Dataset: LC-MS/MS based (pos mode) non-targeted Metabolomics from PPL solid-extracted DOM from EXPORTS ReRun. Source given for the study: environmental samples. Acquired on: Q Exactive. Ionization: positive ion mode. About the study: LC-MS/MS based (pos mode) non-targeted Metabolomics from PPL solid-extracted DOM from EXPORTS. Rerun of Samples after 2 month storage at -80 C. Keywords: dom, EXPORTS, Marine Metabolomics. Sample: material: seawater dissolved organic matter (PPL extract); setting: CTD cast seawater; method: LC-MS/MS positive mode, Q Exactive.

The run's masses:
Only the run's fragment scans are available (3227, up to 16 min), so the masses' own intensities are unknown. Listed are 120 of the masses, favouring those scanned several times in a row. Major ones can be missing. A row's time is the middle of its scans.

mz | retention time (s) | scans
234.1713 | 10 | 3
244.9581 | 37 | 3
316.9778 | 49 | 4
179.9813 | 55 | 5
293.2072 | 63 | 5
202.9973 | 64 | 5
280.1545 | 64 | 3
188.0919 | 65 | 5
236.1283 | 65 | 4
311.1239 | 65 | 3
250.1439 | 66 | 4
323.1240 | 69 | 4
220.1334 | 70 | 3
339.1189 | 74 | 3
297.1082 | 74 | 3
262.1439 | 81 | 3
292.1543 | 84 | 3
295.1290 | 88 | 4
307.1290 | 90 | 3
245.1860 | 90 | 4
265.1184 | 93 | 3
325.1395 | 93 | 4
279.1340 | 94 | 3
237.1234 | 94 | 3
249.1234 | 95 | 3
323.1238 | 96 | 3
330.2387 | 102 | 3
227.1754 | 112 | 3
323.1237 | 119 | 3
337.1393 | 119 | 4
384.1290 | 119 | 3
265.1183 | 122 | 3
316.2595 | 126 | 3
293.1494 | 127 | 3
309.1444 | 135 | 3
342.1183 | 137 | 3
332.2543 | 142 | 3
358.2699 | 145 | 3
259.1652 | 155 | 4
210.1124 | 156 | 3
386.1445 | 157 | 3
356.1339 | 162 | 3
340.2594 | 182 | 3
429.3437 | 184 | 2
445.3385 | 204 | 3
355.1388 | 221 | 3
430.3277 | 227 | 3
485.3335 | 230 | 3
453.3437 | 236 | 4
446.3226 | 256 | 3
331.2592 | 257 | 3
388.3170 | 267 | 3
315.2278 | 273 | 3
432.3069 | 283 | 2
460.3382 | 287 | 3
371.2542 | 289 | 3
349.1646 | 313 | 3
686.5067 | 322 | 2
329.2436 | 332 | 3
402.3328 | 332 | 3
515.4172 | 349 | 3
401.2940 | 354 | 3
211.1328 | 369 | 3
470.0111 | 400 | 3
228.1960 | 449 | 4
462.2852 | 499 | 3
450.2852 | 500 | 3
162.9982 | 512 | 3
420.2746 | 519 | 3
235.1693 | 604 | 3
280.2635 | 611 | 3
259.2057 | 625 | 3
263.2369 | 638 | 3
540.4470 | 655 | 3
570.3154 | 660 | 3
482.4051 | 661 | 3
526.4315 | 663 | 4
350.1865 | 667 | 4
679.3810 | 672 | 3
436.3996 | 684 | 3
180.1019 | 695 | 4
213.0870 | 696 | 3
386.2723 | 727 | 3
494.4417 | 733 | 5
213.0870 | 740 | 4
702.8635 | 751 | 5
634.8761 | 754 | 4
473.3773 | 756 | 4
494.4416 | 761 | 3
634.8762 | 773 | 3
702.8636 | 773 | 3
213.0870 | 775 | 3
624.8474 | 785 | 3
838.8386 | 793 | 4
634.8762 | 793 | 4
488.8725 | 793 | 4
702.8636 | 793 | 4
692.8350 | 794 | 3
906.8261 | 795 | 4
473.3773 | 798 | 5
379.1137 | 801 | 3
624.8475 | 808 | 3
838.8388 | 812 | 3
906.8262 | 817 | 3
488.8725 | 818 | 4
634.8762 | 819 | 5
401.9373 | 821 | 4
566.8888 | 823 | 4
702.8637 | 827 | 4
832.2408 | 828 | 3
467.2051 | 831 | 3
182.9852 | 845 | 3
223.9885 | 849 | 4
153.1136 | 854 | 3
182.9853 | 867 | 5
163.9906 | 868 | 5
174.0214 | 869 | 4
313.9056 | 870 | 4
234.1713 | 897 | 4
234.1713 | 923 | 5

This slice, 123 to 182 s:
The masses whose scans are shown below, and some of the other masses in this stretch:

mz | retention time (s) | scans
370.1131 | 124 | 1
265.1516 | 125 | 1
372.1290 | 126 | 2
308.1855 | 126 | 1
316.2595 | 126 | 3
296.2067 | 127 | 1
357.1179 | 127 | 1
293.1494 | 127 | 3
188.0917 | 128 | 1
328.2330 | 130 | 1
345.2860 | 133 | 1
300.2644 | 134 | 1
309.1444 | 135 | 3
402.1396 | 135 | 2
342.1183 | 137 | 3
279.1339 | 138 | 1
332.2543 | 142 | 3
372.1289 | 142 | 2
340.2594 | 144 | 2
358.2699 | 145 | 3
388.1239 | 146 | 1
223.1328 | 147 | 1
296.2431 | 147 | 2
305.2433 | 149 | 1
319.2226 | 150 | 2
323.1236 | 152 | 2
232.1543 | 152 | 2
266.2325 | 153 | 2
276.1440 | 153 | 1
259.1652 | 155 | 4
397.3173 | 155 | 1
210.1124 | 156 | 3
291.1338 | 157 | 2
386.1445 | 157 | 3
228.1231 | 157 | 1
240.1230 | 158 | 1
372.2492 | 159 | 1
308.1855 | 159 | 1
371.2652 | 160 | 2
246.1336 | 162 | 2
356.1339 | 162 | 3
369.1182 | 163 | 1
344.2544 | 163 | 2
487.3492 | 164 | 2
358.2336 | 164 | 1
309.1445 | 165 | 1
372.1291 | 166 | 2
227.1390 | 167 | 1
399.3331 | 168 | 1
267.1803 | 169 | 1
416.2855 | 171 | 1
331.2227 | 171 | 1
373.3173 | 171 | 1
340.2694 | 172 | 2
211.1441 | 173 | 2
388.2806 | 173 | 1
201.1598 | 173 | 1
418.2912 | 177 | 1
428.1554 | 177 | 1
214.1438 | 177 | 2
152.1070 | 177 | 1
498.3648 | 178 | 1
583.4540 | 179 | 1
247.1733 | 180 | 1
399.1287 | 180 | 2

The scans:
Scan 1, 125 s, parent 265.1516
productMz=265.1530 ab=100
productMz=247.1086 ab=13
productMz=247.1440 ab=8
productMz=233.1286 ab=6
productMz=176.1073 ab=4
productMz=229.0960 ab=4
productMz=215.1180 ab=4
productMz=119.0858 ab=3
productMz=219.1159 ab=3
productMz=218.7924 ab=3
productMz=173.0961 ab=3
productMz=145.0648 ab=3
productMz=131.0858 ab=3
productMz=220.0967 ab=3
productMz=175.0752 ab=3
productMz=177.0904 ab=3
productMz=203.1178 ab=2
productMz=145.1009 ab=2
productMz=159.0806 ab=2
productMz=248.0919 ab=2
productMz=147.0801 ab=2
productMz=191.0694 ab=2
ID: No confident formula. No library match.

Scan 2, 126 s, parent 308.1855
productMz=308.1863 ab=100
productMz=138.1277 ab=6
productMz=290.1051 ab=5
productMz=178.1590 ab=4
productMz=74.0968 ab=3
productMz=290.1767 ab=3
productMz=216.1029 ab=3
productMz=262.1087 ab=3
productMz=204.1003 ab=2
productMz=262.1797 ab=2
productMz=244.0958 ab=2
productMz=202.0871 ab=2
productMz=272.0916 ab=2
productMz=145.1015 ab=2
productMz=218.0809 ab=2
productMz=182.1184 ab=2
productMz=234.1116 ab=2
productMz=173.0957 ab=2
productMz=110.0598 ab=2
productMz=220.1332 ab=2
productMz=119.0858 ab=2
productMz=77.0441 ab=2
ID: The ion is C17H26NO4+.

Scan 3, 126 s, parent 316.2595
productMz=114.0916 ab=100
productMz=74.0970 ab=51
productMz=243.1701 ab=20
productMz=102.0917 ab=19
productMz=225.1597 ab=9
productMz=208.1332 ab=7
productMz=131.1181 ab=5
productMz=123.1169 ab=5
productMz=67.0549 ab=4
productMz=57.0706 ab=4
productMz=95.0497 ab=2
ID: Tentative formulas, best first: C16H34N3O3+, score 0.78. If right, neutral C16H33N3O3, [M+H]+. If C16H34N3O3+: assigned ions: 243.1701 C12H23N2O3+, 131.1181 C6H15N2O+, 123.1169 C9H15+, 114.0916 C6H12NO+, 102.0917 C5H12NO+, 74.0970 C4H12N+, 67.0549 C5H7+, 57.0706 C4H9+. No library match.

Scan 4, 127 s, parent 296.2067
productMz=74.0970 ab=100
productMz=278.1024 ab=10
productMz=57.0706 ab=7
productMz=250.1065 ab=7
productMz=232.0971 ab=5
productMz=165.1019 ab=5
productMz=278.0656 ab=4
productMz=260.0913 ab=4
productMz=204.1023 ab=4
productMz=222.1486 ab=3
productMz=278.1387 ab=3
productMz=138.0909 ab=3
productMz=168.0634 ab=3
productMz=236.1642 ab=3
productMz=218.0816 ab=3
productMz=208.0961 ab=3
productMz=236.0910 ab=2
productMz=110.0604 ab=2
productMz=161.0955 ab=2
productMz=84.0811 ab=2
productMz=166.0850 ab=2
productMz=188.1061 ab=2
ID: Small ions: 74.0970 C4H12N+. Tentative formulas, best first: C13H30NO6+, score 0.10. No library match.

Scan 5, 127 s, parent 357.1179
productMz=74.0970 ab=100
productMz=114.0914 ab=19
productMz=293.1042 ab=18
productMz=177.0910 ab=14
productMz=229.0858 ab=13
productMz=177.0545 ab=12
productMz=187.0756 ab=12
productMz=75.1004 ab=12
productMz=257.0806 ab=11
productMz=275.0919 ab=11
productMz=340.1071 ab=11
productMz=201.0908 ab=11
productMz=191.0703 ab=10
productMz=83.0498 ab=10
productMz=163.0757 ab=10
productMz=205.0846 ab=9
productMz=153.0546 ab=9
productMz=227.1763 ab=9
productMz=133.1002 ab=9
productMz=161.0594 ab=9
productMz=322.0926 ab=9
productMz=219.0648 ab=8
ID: Best ion formula, uncertain: C16H21O9+.

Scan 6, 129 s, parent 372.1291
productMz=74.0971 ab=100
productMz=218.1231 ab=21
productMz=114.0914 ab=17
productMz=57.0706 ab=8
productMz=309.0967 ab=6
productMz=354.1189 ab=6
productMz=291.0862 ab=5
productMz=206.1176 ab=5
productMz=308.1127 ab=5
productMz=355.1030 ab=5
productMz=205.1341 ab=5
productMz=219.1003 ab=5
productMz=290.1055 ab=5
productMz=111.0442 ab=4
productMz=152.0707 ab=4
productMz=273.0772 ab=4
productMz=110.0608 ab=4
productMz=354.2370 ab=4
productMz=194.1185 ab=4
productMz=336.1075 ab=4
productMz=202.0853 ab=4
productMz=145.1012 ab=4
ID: Best ion formula, uncertain: C16H22NO9+. Estimated probability 0.84.
Assigned peaks:
355.1030 C16H19O9+ loss of NH3
354.1189 C16H20NO8+ loss of H2O
273.0772 C15H13O5+
206.1176 C12H16NO2+
194.1185 C11H16NO2+
152.0707 C8H10NO2+
114.0914 C6H12NO+
111.0442 C6H7O2+
110.0608 C6H8NO+
74.0971 C4H12N+
57.0706 C4H9+

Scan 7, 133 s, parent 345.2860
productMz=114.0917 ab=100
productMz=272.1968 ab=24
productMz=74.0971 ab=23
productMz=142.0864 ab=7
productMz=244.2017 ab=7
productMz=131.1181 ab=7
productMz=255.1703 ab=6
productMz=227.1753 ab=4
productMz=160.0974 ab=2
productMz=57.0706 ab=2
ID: Small ions: 142.0864 C7H12NO2+, 131.1181 C6H15N2O+, 114.0917 C6H12NO+, 74.0971 C4H12N+. Tentative formulas, best first: C17H37N4O3+, score 0.34. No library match.

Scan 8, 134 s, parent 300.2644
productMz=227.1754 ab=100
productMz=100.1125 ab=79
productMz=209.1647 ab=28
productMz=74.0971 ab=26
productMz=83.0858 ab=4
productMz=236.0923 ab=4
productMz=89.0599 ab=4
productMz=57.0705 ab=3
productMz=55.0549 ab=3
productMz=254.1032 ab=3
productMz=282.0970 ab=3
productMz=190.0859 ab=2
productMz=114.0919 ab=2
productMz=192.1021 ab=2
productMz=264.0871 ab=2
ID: Small ions: 100.1125 C6H14N+, 74.0971 C4H12N+. No confident formula. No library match.

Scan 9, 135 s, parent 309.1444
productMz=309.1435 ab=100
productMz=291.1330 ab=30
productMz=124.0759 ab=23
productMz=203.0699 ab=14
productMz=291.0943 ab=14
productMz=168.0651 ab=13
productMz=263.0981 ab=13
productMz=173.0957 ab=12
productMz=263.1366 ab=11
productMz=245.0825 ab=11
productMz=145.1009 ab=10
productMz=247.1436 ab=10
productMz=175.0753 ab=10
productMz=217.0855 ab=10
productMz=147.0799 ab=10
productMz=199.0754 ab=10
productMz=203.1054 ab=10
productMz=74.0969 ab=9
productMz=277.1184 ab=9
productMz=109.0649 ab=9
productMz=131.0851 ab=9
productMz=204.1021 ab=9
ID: Precursor loses CH4O to 277.1184. Small ions: 124.0759 C7H10NO+, 109.0649 C7H9O+, 74.0969 C4H12N+. No confident formula. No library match.

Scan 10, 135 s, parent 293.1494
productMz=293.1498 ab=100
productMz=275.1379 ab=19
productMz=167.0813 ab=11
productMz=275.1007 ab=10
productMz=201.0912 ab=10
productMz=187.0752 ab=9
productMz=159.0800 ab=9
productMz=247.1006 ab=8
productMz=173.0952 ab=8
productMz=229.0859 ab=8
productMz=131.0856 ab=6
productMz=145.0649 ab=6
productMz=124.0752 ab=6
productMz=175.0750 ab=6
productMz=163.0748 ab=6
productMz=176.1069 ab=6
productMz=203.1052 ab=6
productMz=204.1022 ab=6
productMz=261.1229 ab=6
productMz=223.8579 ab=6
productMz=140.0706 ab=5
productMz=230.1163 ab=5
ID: Best ion formula, uncertain: C15H21N2O4+. Estimated probability 0.54.
Assigned peaks:
293.1498 C15H21N2O4+ precursor
229.0859 C14H13O3+
204.1022 C12H14NO2+ loss of C3H7NO2
201.0912 C13H13O2+ loss of C2H8N2O2
187.0752 C12H11O2+
176.1069 C11H14NO+
175.0750 C11H11O2+
167.0813 C8H11N2O2+
159.0800 C11H11O+
145.0649 C10H9O+
140.0706 C7H10NO2+
131.0856 C10H11+
124.0752 C7H10NO+

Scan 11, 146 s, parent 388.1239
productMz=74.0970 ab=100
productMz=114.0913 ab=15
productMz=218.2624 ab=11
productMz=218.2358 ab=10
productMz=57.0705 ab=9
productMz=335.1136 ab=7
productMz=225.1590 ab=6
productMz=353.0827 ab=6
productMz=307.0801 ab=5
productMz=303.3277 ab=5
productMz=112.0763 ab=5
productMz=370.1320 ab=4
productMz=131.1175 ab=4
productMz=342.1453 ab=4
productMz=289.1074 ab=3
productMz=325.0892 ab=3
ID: Best ion formula, uncertain: C16H22NO10+. This ion alone may not settle the call. Estimated probability 0.76.
Assigned peaks:
114.0913 C6H12NO+
112.0763 C6H10NO+
74.0970 C4H12N+
57.0705 C4H9+

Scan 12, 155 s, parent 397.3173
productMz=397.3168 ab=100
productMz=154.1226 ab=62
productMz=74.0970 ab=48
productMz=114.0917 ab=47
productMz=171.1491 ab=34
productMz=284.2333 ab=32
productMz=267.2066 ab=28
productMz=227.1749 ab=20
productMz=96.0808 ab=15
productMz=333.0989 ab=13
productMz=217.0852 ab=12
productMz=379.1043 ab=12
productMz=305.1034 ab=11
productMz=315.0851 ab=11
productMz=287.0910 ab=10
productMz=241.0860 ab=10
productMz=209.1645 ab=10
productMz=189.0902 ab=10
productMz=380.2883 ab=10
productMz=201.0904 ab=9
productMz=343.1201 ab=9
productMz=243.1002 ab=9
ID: Likely formula C21H40N4O3 ([M+H]+, ion C21H41N4O3+). Estimated probability 0.88.
Assigned peaks:
397.3168 C21H41N4O3+ precursor
284.2333 C15H30N3O2+
267.2066 C15H27N2O2+
209.1645 C12H21N2O+
189.0902 C10H11N3O+•
171.1491 C9H19N2O+
154.1226 C9H16NO+
114.0917 C6H12NO+
96.0808 C6H10N+
74.0970 C4H12N+

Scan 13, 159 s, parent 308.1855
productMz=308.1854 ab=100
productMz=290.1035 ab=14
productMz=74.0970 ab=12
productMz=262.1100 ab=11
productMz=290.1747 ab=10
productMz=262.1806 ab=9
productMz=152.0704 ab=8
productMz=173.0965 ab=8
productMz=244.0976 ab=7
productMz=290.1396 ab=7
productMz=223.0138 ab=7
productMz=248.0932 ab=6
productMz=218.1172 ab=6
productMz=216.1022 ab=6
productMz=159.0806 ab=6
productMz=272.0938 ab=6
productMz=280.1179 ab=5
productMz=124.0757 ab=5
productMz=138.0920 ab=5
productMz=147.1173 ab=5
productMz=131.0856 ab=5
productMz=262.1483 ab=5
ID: Likely formula C17H25NO4 ([M+H]+, ion C17H26NO4+).

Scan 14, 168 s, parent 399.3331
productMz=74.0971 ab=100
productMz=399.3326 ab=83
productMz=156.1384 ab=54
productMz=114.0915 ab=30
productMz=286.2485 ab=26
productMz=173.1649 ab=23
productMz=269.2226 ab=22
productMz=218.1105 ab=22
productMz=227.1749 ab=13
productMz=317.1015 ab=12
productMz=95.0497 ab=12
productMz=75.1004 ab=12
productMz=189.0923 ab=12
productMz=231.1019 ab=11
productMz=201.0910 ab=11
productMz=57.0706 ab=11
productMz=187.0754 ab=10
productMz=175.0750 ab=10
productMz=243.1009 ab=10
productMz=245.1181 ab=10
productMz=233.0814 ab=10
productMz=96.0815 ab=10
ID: Likely formula C21H42N4O3 ([M+H]+, ion C21H43N4O3+). Estimated probability 0.96.
Assigned peaks:
399.3326 C21H43N4O3+ precursor
269.2226 C15H29N2O2+
201.0910 C13H13O2+
189.0923 C12H13O2+
187.0754 C12H11O2+
175.0750 C11H11O2+
173.1649 C9H21N2O+
156.1384 C9H18NO+
114.0915 C6H12NO+
96.0815 C6H10N+
95.0497 C6H7O+
74.0971 C4H12N+
57.0706 C4H9+

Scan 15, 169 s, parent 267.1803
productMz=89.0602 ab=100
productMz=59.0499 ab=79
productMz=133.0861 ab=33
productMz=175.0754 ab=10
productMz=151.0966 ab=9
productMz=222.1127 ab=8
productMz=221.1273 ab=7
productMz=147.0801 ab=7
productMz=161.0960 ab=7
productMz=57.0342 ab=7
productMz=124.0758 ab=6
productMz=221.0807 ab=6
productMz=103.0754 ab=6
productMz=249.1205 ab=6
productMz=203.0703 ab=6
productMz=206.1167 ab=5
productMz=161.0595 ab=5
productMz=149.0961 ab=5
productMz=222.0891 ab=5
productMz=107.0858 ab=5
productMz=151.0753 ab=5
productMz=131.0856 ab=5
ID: Likely formula C12H26O6 ([M+H]+, ion C12H27O6+). Estimated probability 0.98.
Assigned peaks:
151.0966 C6H15O4+
151.0753 C9H11O2+
149.0961 C10H13O+
133.0861 C6H13O3+
131.0856 C10H11+
107.0858 C8H11+
103.0754 C5H11O2+
89.0602 C4H9O2+
59.0499 C3H7O+
57.0342 C3H5O+

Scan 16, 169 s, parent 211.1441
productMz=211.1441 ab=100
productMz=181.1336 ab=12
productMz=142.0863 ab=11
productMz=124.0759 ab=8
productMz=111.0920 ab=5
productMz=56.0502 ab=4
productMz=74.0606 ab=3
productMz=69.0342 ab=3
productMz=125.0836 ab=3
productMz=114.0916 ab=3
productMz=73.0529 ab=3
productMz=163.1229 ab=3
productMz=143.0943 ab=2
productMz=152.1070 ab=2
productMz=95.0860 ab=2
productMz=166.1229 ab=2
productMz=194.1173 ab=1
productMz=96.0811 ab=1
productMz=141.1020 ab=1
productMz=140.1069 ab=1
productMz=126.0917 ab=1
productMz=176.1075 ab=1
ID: Best ion formula, uncertain: C11H19N2O2+. Estimated probability 0.82.
Assigned peaks:
211.1441 C11H19N2O2+ precursor
194.1173 C11H16NO2+ loss of NH3
181.1336 C10H17N2O+ loss of CH2O
176.1075 C11H14NO+ loss of H2O + NH3
166.1229 C10H16NO+ loss of CH3NO
163.1229 C10H15N2+ loss of CH4O2
152.1070 C9H14NO+ loss of C2H5NO
142.0863 C7H12NO2+ loss of C4H7N
141.1020 C7H13N2O+ loss of C4H6O
140.1069 C8H14NO+ loss of C3H5NO
126.0917 C7H12NO+ loss of C4H7NO
124.0759 C7H10NO+ loss of C4H9NO
114.0916 C6H12NO+ loss of C5H7NO
111.0920 C6H11N2+
96.0811 C6H10N+
95.0860 C7H11+
74.0606 C3H8NO+
69.0342 C4H5O+
56.0502 C3H6N+

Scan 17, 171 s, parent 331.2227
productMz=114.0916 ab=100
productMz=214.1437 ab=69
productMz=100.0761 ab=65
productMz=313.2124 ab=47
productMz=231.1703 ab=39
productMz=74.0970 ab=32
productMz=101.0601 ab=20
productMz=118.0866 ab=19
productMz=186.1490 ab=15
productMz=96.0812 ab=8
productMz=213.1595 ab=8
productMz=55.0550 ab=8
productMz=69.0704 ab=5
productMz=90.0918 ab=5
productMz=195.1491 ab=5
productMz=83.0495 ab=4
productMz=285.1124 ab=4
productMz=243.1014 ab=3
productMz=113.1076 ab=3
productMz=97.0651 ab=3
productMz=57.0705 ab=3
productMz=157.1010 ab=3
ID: Likely formula C16H30N2O5 ([M+H]+, ion C16H31N2O5+). Estimated probability 0.96.
Assigned peaks:
313.2124 C16H29N2O4+ loss of H2O
231.1703 C11H23N2O3+
214.1437 C11H20NO3+
213.1595 C11H21N2O2+
195.1491 C11H19N2O+
186.1490 C10H20NO2+
118.0866 C5H12NO2+
114.0916 C6H12NO+
101.0601 C5H9O2+
100.0761 C5H10NO+
96.0812 C6H10N+
90.0918 C4H12NO+
83.0495 C5H7O+
74.0970 C4H12N+
69.0704 C5H9+
55.0550 C4H7+

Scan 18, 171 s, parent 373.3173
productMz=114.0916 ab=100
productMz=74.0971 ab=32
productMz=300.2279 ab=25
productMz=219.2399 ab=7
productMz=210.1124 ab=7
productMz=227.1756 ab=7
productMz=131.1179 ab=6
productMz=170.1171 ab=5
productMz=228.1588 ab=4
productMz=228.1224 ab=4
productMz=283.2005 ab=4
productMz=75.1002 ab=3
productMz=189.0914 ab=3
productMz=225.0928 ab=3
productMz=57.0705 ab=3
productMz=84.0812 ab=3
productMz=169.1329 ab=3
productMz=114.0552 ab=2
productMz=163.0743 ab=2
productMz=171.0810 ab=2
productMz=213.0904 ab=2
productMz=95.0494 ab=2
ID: Small ions: 131.1179 C6H15N2O+, 114.0916 C6H12NO+, 74.0971 C4H12N+. Tentative formulas, best first: C19H41N4O3+, score 0.21. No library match.

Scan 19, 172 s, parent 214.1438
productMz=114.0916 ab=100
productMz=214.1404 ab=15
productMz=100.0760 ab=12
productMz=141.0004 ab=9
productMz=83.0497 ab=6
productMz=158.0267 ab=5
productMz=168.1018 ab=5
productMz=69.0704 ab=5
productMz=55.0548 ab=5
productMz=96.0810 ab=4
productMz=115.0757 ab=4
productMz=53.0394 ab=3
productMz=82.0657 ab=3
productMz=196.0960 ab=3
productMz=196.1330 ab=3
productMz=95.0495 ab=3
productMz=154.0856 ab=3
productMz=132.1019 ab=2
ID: Level 3: related to the [M+H]+ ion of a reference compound, CCCCC(=O)NCCCCCC(=O)O, with -H2 (-2.0157 Da). So [M+H]+ of C11H19NO3. Treat the relationship as a lead only.
Assigned peaks:
132.1019 C6H14NO2+ loss of C5H6O
114.0916 C6H12NO+
96.0810 C6H10N+
95.0495 C6H7O+
83.0497 C5H7O+
69.0704 C5H9+
55.0548 C4H7+
53.0394 C4H5+

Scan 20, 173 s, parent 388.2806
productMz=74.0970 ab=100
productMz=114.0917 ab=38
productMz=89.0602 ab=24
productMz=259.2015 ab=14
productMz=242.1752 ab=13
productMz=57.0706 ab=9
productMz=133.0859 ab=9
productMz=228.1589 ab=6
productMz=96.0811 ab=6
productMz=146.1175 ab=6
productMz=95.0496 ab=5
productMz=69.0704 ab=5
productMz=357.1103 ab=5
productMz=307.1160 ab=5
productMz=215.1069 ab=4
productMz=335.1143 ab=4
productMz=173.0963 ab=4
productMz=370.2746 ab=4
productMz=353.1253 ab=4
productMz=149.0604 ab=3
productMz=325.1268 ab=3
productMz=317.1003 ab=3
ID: Likely formula C19H37N3O5 ([M+H]+, ion C19H38N3O5+). Estimated probability 0.80.
Assigned peaks:
259.2015 C13H27N2O3+
242.1752 C13H24NO3+
146.1175 C7H16NO2+
114.0917 C6H12NO+
96.0811 C6H10N+
95.0496 C6H7O+
74.0970 C4H12N+
69.0704 C5H9+
57.0706 C4H9+

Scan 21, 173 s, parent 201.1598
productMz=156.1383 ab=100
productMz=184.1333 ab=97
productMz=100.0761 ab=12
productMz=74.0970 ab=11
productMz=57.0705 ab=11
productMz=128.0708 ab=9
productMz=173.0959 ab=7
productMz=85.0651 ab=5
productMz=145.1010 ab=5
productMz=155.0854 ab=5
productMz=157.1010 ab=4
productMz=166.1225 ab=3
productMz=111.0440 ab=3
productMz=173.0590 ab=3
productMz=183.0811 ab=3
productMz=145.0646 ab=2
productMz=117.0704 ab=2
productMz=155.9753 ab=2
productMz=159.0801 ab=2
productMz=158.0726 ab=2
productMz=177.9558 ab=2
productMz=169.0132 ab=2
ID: Likely formula C10H20N2O2 ([M+H]+, ion C10H21N2O2+). Estimated probability 0.97.
Structure candidates for C10H20N2O2 [M+H]+, most likely first:
N'-butylhexanediamide, CCCCNC(=O)CCCCC(N)=O 0.27
not listed 0.73
Assigned peaks:
184.1333 C10H18NO2+ loss of NH3
156.1383 C9H18NO+ loss of CH3NO
128.0708 C6H10NO2+ loss of C4H11N
100.0761 C5H10NO+
85.0651 C5H9O+
74.0970 C4H12N+
57.0705 C4H9+

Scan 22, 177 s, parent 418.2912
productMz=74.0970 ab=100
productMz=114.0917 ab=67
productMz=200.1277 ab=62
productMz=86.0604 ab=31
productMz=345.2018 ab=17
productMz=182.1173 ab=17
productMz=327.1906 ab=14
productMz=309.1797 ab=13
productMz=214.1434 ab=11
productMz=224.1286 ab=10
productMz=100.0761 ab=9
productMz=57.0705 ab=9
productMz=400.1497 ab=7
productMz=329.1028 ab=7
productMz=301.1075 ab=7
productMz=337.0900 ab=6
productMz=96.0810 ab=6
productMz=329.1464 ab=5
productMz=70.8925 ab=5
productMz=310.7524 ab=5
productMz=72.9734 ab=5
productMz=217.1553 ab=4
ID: Small ions: 114.0917 C6H12NO+, 100.0761 C5H10NO+, 96.0810 C6H10N+, 86.0604 C4H8NO+, 74.0970 C4H12N+, 57.0705 C4H9+. No confident formula. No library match.

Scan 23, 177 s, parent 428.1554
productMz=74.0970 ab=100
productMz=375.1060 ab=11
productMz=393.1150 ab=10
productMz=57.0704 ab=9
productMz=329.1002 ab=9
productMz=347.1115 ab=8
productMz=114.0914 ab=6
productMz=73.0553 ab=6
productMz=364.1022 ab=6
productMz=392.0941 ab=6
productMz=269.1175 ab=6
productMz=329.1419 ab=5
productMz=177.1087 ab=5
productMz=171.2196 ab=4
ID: The ion is C19H26NO10+. This ion alone may not settle the call. Estimated probability 0.95.
Assigned peaks:
269.1175 C17H17O3+
57.0704 C4H9+

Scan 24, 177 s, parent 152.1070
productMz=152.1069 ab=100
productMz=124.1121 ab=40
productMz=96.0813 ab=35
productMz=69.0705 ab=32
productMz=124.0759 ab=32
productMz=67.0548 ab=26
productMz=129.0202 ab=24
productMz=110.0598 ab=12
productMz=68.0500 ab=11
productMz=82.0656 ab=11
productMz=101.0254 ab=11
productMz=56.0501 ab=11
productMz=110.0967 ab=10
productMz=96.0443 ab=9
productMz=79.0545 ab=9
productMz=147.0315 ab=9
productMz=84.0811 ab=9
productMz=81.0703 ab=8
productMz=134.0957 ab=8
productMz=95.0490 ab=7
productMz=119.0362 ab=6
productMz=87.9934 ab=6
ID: The ion is C9H14NO+. Estimated probability 1.00.
Assigned peaks:
152.1069 C9H14NO+ precursor
124.1121 C8H14N+ loss of CO
124.0759 C7H10NO+ loss of C2H4
110.0967 C7H12N+ loss of C2H2O
110.0598 C6H8NO+ loss of C3H6
96.0813 C6H10N+ loss of C3H4O
96.0443 C5H6NO+ loss of C4H8
95.0490 C6H7O+ loss of C3H7N
84.0811 C5H10N+ loss of C4H4O
82.0656 C5H8N+ loss of C4H6O
81.0703 C6H9+ loss of C3H5NO
79.0545 C6H7+ loss of C3H7NO
69.0705 C5H9+ loss of C4H5NO
68.0500 C4H6N+ loss of C5H8O
67.0548 C5H7+ loss of C4H7NO
56.0501 C3H6N+ loss of C6H8O

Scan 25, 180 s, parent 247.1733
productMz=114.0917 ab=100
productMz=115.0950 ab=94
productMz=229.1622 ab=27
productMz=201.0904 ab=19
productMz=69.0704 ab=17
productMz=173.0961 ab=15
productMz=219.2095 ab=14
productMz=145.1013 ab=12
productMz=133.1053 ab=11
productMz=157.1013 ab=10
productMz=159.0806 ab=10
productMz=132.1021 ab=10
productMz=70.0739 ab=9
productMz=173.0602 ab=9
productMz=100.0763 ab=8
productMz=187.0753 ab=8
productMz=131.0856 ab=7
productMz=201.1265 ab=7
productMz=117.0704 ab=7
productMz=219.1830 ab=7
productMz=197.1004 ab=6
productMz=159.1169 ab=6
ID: Best ion formula, uncertain: C12H24NO4+. What was isolated is the M+1 isotope of that ion.

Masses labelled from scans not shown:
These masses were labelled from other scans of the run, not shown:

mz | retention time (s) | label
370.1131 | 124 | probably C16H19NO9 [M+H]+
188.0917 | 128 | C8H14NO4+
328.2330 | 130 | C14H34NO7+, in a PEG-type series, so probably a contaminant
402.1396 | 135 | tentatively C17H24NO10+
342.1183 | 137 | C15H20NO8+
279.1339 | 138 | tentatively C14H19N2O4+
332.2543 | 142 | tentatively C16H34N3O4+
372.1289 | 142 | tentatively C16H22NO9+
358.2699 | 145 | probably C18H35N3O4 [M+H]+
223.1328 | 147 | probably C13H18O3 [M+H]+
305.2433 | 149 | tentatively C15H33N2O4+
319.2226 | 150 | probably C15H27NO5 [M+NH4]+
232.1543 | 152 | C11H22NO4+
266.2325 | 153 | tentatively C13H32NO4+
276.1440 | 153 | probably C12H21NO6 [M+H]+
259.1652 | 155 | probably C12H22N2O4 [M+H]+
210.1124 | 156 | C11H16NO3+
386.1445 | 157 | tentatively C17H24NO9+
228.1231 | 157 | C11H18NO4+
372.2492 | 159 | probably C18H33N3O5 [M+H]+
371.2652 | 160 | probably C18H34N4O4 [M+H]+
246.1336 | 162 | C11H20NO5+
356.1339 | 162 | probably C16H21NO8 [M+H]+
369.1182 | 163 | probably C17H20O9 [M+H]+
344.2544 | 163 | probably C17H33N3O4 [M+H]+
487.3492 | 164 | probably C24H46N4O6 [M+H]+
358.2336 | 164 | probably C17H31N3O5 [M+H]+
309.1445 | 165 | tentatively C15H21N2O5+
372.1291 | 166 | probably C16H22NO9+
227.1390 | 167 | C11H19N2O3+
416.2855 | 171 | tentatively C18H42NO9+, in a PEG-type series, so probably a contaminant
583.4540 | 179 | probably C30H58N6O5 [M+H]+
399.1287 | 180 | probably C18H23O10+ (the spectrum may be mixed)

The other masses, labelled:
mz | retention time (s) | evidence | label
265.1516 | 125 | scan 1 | unlabelled
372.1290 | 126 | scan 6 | tentatively C16H22NO9+
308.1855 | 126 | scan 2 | probably C17H26NO4+
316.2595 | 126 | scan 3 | unlabelled
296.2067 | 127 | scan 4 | unlabelled
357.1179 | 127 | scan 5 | tentatively C16H21O9+
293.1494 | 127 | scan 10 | tentatively C15H21N2O4+
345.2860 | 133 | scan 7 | unlabelled
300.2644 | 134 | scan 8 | unlabelled
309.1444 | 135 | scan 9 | unlabelled
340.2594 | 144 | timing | probably [M+H-H2O]+ of the molecule that gives 358.2699 (C18H35N3O4)
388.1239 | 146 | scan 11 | tentatively C16H22NO10+
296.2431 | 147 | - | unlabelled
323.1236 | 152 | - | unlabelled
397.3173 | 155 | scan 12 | probably C21H40N4O3 [M+H]+
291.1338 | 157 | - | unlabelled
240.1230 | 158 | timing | probably [M+H-2H2O]+ of the molecule that gives 276.1440 (C12H21NO6)
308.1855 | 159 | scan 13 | probably C17H25NO4 [M+H]+
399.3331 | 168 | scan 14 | probably C21H42N4O3 [M+H]+
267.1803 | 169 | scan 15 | probably C12H26O6 [M+H]+
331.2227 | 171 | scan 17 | probably C16H30N2O5 [M+H]+
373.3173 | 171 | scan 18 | unlabelled
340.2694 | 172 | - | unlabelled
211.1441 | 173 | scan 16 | tentatively C11H19N2O2+
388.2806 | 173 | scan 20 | probably C19H37N3O5 [M+H]+
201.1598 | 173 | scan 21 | probably C10H20N2O2 [M+H]+
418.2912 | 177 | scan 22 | unlabelled
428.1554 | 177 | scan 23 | probably C19H26NO10+
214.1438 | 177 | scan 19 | probably C11H19NO3 [M+H]+
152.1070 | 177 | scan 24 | C9H14NO+
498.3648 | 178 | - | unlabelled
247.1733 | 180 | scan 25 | perhaps an isotope peak of C12H24NO4+

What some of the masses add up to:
- At 145 s, 2 masses probably come from one molecule, C18H35N3O4: 358.2699 [M+H]+ and 340.2594 [M+H-H2O]+.
- At 153 s, 2 masses probably come from one molecule, C12H21NO6: 276.1440 [M+H]+ and 240.1230 [M+H-2H2O]+.